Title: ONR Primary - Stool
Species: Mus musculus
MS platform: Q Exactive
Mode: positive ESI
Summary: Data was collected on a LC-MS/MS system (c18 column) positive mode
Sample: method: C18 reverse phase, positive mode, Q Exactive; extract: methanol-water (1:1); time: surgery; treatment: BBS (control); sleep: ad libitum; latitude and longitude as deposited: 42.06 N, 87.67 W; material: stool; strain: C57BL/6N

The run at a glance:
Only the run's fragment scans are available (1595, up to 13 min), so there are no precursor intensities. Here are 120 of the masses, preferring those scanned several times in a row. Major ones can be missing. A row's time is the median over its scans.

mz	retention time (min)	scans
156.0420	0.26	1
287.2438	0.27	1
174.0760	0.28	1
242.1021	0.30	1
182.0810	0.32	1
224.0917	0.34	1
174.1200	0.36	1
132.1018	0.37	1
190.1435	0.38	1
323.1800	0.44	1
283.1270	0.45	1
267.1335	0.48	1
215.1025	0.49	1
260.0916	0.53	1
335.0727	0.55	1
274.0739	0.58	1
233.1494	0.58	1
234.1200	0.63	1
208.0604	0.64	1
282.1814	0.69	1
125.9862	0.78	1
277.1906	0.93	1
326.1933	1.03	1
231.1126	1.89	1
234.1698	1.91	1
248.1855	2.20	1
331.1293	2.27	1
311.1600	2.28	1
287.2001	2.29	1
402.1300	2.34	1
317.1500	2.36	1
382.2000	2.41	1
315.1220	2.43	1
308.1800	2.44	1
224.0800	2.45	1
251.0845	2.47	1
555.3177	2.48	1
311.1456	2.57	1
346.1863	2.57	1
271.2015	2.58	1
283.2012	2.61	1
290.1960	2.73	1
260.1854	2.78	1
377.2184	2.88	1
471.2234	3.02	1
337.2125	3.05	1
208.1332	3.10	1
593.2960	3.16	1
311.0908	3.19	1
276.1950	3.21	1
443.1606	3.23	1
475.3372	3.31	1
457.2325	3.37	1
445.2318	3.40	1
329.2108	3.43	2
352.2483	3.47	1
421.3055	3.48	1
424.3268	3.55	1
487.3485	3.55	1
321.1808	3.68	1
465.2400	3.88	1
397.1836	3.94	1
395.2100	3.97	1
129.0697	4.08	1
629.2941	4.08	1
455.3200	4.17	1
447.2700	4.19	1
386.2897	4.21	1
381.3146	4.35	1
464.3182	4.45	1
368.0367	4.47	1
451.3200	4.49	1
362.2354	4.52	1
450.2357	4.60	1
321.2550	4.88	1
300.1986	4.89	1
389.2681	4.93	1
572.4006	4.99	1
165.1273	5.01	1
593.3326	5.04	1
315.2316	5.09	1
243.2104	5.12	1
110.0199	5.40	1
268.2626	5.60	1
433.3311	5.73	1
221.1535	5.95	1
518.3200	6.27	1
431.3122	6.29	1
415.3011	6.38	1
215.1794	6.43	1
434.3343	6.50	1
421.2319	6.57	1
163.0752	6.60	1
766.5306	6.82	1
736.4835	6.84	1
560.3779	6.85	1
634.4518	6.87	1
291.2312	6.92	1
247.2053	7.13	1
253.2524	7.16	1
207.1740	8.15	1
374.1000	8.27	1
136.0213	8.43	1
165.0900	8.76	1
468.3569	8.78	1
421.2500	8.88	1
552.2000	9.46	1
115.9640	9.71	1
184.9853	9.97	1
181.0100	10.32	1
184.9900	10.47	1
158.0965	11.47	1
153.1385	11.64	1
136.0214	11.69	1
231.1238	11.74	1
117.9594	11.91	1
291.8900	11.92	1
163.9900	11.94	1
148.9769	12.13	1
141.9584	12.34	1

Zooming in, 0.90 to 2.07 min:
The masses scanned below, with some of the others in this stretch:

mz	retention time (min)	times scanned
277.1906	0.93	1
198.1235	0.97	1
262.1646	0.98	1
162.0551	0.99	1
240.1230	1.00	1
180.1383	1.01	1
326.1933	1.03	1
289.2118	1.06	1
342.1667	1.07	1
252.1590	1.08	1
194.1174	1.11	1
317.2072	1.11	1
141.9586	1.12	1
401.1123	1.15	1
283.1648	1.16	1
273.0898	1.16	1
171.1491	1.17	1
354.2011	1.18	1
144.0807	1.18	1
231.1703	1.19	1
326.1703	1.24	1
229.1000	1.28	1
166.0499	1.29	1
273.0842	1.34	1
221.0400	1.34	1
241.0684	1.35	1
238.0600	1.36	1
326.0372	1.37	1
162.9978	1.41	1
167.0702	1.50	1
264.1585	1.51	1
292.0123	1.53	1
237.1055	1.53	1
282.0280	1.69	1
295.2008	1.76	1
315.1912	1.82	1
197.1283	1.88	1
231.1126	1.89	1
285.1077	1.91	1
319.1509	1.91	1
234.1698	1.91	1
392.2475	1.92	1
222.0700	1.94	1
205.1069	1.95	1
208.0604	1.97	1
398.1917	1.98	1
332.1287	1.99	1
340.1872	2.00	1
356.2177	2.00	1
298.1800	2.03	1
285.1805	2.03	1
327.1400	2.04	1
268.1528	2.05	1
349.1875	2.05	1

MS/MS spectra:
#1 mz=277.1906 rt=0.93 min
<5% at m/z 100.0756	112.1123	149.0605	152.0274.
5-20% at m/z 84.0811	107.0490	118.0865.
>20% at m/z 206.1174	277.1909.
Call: Likely formula C16H24N2O2 ([M+H]+, ion C16H25N2O2+).
Structure candidates for C16H24N2O2 [M+H]+, most likely first:
- O=C(CCc1ccc(O)cc1)NCCCN1CCCC1 (in silico), p=21%
- not listed, p=79%

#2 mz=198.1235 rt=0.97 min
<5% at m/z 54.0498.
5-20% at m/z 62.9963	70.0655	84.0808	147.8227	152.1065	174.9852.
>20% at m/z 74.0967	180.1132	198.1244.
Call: Fragment formulas: 180.1132 C9H14N3O+, 84.0808 C5H10N+, 74.0967 C4H12N+, 70.0655 C4H8N+. Ion formula C9H16N3O2+; adduct and structure open.
Structure candidates for C9H15N3O2 [M+H]+, most likely first:
- O=C(O)CCCNCCc1cnc[nH]1 (in silico), p=13%
- CC(CC(=O)O)NCCc1c[nH]cn1, p=3%
- not listed, p=84%

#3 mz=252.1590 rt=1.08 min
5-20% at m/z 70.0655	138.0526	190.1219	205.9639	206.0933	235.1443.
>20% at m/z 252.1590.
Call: Tentative composition C14H22NO3+. A better scan would help confirm this.

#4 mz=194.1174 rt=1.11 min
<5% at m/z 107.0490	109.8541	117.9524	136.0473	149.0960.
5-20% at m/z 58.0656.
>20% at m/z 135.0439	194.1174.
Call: Assigned ions: 135.0439 C8H7O2+, 58.0656 C3H8N+. Likely formula C11H16NO2 ([M]+, ion C11H16NO2+).
Structure candidates for C11H16NO2 [M]+, most likely first:
- (4-carboxyphenyl)methyl-trimethylazanium, C[N+](C)(C)Cc1ccc(C(=O)O)cc1, p=50%
- (3-carboxyphenyl)methyl-trimethylazanium, C[N+](C)(C)Cc1cccc(C(=O)O)c1, p=6%
- not listed, p=44%

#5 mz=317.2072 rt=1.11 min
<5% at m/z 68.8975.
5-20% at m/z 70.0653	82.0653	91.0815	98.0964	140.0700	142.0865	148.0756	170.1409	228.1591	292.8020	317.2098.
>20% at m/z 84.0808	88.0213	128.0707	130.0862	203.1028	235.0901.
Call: Peaks explained: 128.0707 C6H10NO2+, 84.0808 C5H10N+. Likely formula C15H28N2O5 ([M+H]+, ion C15H29N2O5+). Class: Carboxylic acids and derivatives.

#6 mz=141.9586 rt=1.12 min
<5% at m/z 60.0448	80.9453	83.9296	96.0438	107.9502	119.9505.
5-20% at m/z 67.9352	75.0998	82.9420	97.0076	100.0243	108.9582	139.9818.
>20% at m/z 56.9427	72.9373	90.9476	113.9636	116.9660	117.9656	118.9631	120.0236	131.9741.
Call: Likely inorganic or metal-containing ion.

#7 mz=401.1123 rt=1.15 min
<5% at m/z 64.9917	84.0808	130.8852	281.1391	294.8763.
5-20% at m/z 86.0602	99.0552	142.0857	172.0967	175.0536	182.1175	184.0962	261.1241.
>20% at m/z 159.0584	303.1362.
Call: Peaks explained: 303.1362 C13H23N2O4S+, 159.0584 C6H11N2OS+, 86.0602 C4H8NO+. Tentatively S-acetylphosphopantotheine, CC(=O)SCCNC(=O)CCNC(=O)C(O)C(C)(C)COP(=O)(O)O (C13H25N2O8PS, [M+H]+). Class: Carboxylic acids and derivatives.
Structure candidates for C13H25N2O8PS [M+H]+, most likely first:
- S-acetylphosphopantotheine, CC(=O)SCCNC(=O)CCNC(=O)C(O)C(C)(C)COP(=O)(O)O, p=66%
- not listed, p=34%

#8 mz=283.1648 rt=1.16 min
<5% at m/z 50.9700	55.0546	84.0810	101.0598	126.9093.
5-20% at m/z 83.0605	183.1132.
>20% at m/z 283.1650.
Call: Fragment formulas: 183.1132 C9H15N2O2+, 101.0598 C5H9O2+, 84.0810 C5H10N+, 83.0605 C4H7N2+, 55.0546 C4H7+. Tentative composition C14H23N2O4+.
Structure candidates for C14H23N2O4 [M]+, most likely first:
- Cc1n(CCCCC(=O)O)cc[n+]1CCCCC(=O)O (in silico), p=16%
- not listed, p=84%

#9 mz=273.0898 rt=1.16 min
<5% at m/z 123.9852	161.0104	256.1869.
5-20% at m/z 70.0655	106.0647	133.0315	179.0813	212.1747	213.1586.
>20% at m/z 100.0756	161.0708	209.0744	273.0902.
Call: Fragment formulas: 209.0744 C10H13N2OS+, 179.0813 C9H11N2O2+, 161.0708 C9H9N2O+, 133.0315 C5H9O2S+, 106.0647 C7H8N+, 100.0756 C5H10NO+. Likely formula C11H16N2O4S ([M+H]+, ion C11H17N2O4S+). Class: Carboxylic acids and derivatives.

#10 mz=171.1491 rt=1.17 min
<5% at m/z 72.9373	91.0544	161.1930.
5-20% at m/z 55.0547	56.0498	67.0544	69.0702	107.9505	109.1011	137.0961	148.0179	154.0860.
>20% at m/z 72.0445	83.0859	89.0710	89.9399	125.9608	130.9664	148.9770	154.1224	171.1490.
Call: Assigned ions: 154.1224 C9H16NO+, 89.0710 C3H9N2O+, 83.0859 C6H11+, 72.0445 C3H6NO+. Tentative composition C9H19N2O+.

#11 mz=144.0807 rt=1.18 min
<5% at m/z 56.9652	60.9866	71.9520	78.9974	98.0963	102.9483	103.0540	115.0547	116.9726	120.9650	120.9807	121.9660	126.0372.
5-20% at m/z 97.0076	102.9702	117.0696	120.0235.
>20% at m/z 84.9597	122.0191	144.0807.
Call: Tentative composition C10H10N+. Another ion of the same compound would help confirm this.

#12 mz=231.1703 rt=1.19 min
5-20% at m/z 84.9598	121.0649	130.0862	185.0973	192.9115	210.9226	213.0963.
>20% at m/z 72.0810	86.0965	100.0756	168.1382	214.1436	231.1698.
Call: Assigned product ions: 214.1436 C11H20NO3+, 168.1382 C10H18NO+, 130.0862 C6H12NO2+, 100.0756 C5H10NO+, 86.0965 C5H12N+, 72.0810 C4H10N+. Tentatively 2-(5-aminopentanoylamino)-4-methylpentanoic acid, CC(C)CC(NC(=O)CCCCN)C(=O)O or a related isomer (C11H22N2O3, [M+H]+). Class: Carboxylic acids and derivatives.

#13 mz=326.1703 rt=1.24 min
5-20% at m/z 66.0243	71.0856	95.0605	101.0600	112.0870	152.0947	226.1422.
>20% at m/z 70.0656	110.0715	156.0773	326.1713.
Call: Fragments: 156.0773 C6H10N3O2+, 110.0715 C5H8N3+, 70.0656 C4H8N+. Likely formula C15H23N3O5 ([M+H]+, ion C15H24N3O5+). Class: Carboxylic acids and derivatives.
Structure candidates for C15H23N3O5 [M+H]+, most likely first:
- O=C(O)CCCCCCCC(=O)NC(Cc1cnc[nH]1)C(=O)O (in silico), p=18%
- not listed, p=82%

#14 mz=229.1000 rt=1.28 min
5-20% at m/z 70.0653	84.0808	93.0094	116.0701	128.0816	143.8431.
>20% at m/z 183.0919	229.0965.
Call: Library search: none. No confident formula. By mass alone: 116.0701 C5H10NO2+, 84.0808 C5H10N+, 70.0653 C4H8N+.

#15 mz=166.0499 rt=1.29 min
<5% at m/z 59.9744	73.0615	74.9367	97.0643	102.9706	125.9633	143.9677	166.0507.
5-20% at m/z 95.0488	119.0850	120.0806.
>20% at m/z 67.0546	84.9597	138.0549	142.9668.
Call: Tentative composition C8H8NO3+. The call may need more than this one scan. Some main peaks are unassigned, so the spectrum may be mixed.

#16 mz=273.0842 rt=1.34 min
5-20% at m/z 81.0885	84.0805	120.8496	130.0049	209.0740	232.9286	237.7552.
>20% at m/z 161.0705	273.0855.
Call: Tentative composition C12H14N2NaO4+. Another ion of the same compound would help confirm this.

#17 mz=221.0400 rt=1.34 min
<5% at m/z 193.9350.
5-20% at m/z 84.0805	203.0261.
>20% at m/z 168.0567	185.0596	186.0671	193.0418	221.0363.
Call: Likely calcium adduct ion: CaC11H14Cl+.

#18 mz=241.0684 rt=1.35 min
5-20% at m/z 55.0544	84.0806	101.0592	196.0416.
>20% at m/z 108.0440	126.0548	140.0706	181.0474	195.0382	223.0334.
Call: Tentative composition C9H14NaO6+. A better scan would help confirm this. Some main peaks are unassigned, so the spectrum may be mixed.

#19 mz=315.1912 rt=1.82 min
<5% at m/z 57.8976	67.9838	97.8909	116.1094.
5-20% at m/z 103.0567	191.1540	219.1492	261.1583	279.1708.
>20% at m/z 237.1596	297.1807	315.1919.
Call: Assigned product ions: 297.1807 C15H25N2O4+, 279.1708 C15H23N2O3+, 237.1596 C13H21N2O2+, 219.1492 C13H19N2O+. Ion formula C15H27N2O5+; adduct and structure open.

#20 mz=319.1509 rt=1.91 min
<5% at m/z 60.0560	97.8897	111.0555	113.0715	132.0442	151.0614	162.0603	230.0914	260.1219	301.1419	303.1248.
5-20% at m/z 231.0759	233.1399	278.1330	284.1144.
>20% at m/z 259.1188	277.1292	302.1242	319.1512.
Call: Tentative composition C14H19N6O3+.

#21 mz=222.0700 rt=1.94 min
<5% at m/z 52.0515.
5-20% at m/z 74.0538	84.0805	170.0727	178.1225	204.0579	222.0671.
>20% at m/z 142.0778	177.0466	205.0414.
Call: Fragments: 205.0414 C12H10ClO+, 204.0579 C12H11ClN+, 177.0466 C11H10Cl+, 84.0805 C5H10N+. Ion formula C12H13ClNO+; adduct and structure open.

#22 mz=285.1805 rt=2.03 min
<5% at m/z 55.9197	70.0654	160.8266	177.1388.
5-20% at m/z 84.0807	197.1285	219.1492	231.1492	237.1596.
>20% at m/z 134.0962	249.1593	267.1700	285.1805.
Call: Peaks explained: 267.1700 C14H23N2O3+, 249.1593 C14H21N2O2+, 134.0962 C9H12N+. Ion formula C14H25N2O4+; adduct and structure open.

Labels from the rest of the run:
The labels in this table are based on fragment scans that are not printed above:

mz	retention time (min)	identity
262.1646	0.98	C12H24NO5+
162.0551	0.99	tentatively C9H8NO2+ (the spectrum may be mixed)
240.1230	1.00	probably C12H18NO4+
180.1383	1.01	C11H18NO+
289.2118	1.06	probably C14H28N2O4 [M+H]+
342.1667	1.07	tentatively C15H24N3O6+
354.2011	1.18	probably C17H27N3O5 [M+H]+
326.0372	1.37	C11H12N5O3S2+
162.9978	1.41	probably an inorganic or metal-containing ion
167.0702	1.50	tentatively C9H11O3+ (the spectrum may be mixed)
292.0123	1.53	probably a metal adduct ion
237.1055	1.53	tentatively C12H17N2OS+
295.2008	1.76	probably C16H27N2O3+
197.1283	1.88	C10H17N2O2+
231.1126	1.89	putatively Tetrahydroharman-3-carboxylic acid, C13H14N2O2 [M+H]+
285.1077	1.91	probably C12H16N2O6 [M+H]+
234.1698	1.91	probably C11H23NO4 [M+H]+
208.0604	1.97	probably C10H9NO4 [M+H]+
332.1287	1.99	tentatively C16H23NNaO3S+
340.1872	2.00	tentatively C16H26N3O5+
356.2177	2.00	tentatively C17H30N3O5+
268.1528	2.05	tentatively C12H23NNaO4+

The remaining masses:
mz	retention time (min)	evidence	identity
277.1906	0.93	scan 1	probably C16H24N2O2 [M+H]+
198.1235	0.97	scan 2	C9H16N3O2+
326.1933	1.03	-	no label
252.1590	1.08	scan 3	tentatively C14H22NO3+
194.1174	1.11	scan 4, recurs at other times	probably C11H16NO2 [M]+ (perhaps background, or a peak's tail)
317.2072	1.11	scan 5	probably C15H28N2O5 [M+H]+
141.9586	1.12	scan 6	probably an inorganic or metal-containing ion
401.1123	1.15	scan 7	tentatively S-acetylphosphopantotheine, C13H25N2O8PS [M+H]+
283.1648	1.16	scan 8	tentatively C14H23N2O4+
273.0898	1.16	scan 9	probably C11H16N2O4S [M+H]+
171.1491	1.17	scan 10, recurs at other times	tentatively C9H19N2O+ (perhaps background, or a peak's tail)
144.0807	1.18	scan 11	tentatively C10H10N+
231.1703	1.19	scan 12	tentatively 2-(5-aminopentanoylamino)-4-methylpentanoic acid or an isomer, C11H22N2O3 [M+H]+
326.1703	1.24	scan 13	probably C15H23N3O5 [M+H]+
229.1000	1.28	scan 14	no label
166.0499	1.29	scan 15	tentatively C8H8NO3+ (the spectrum may be mixed)
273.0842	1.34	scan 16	tentatively C12H14N2NaO4+
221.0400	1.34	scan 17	probably a calcium adduct ion
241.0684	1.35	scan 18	tentatively C9H14NaO6+ (the spectrum may be mixed)
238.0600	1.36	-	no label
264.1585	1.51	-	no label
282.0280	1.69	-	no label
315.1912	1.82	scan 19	C15H27N2O5+
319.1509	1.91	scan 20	tentatively C14H19N6O3+
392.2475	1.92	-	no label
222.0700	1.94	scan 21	C12H13ClNO+
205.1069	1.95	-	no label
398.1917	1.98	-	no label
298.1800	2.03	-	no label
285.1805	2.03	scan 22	C14H25N2O4+
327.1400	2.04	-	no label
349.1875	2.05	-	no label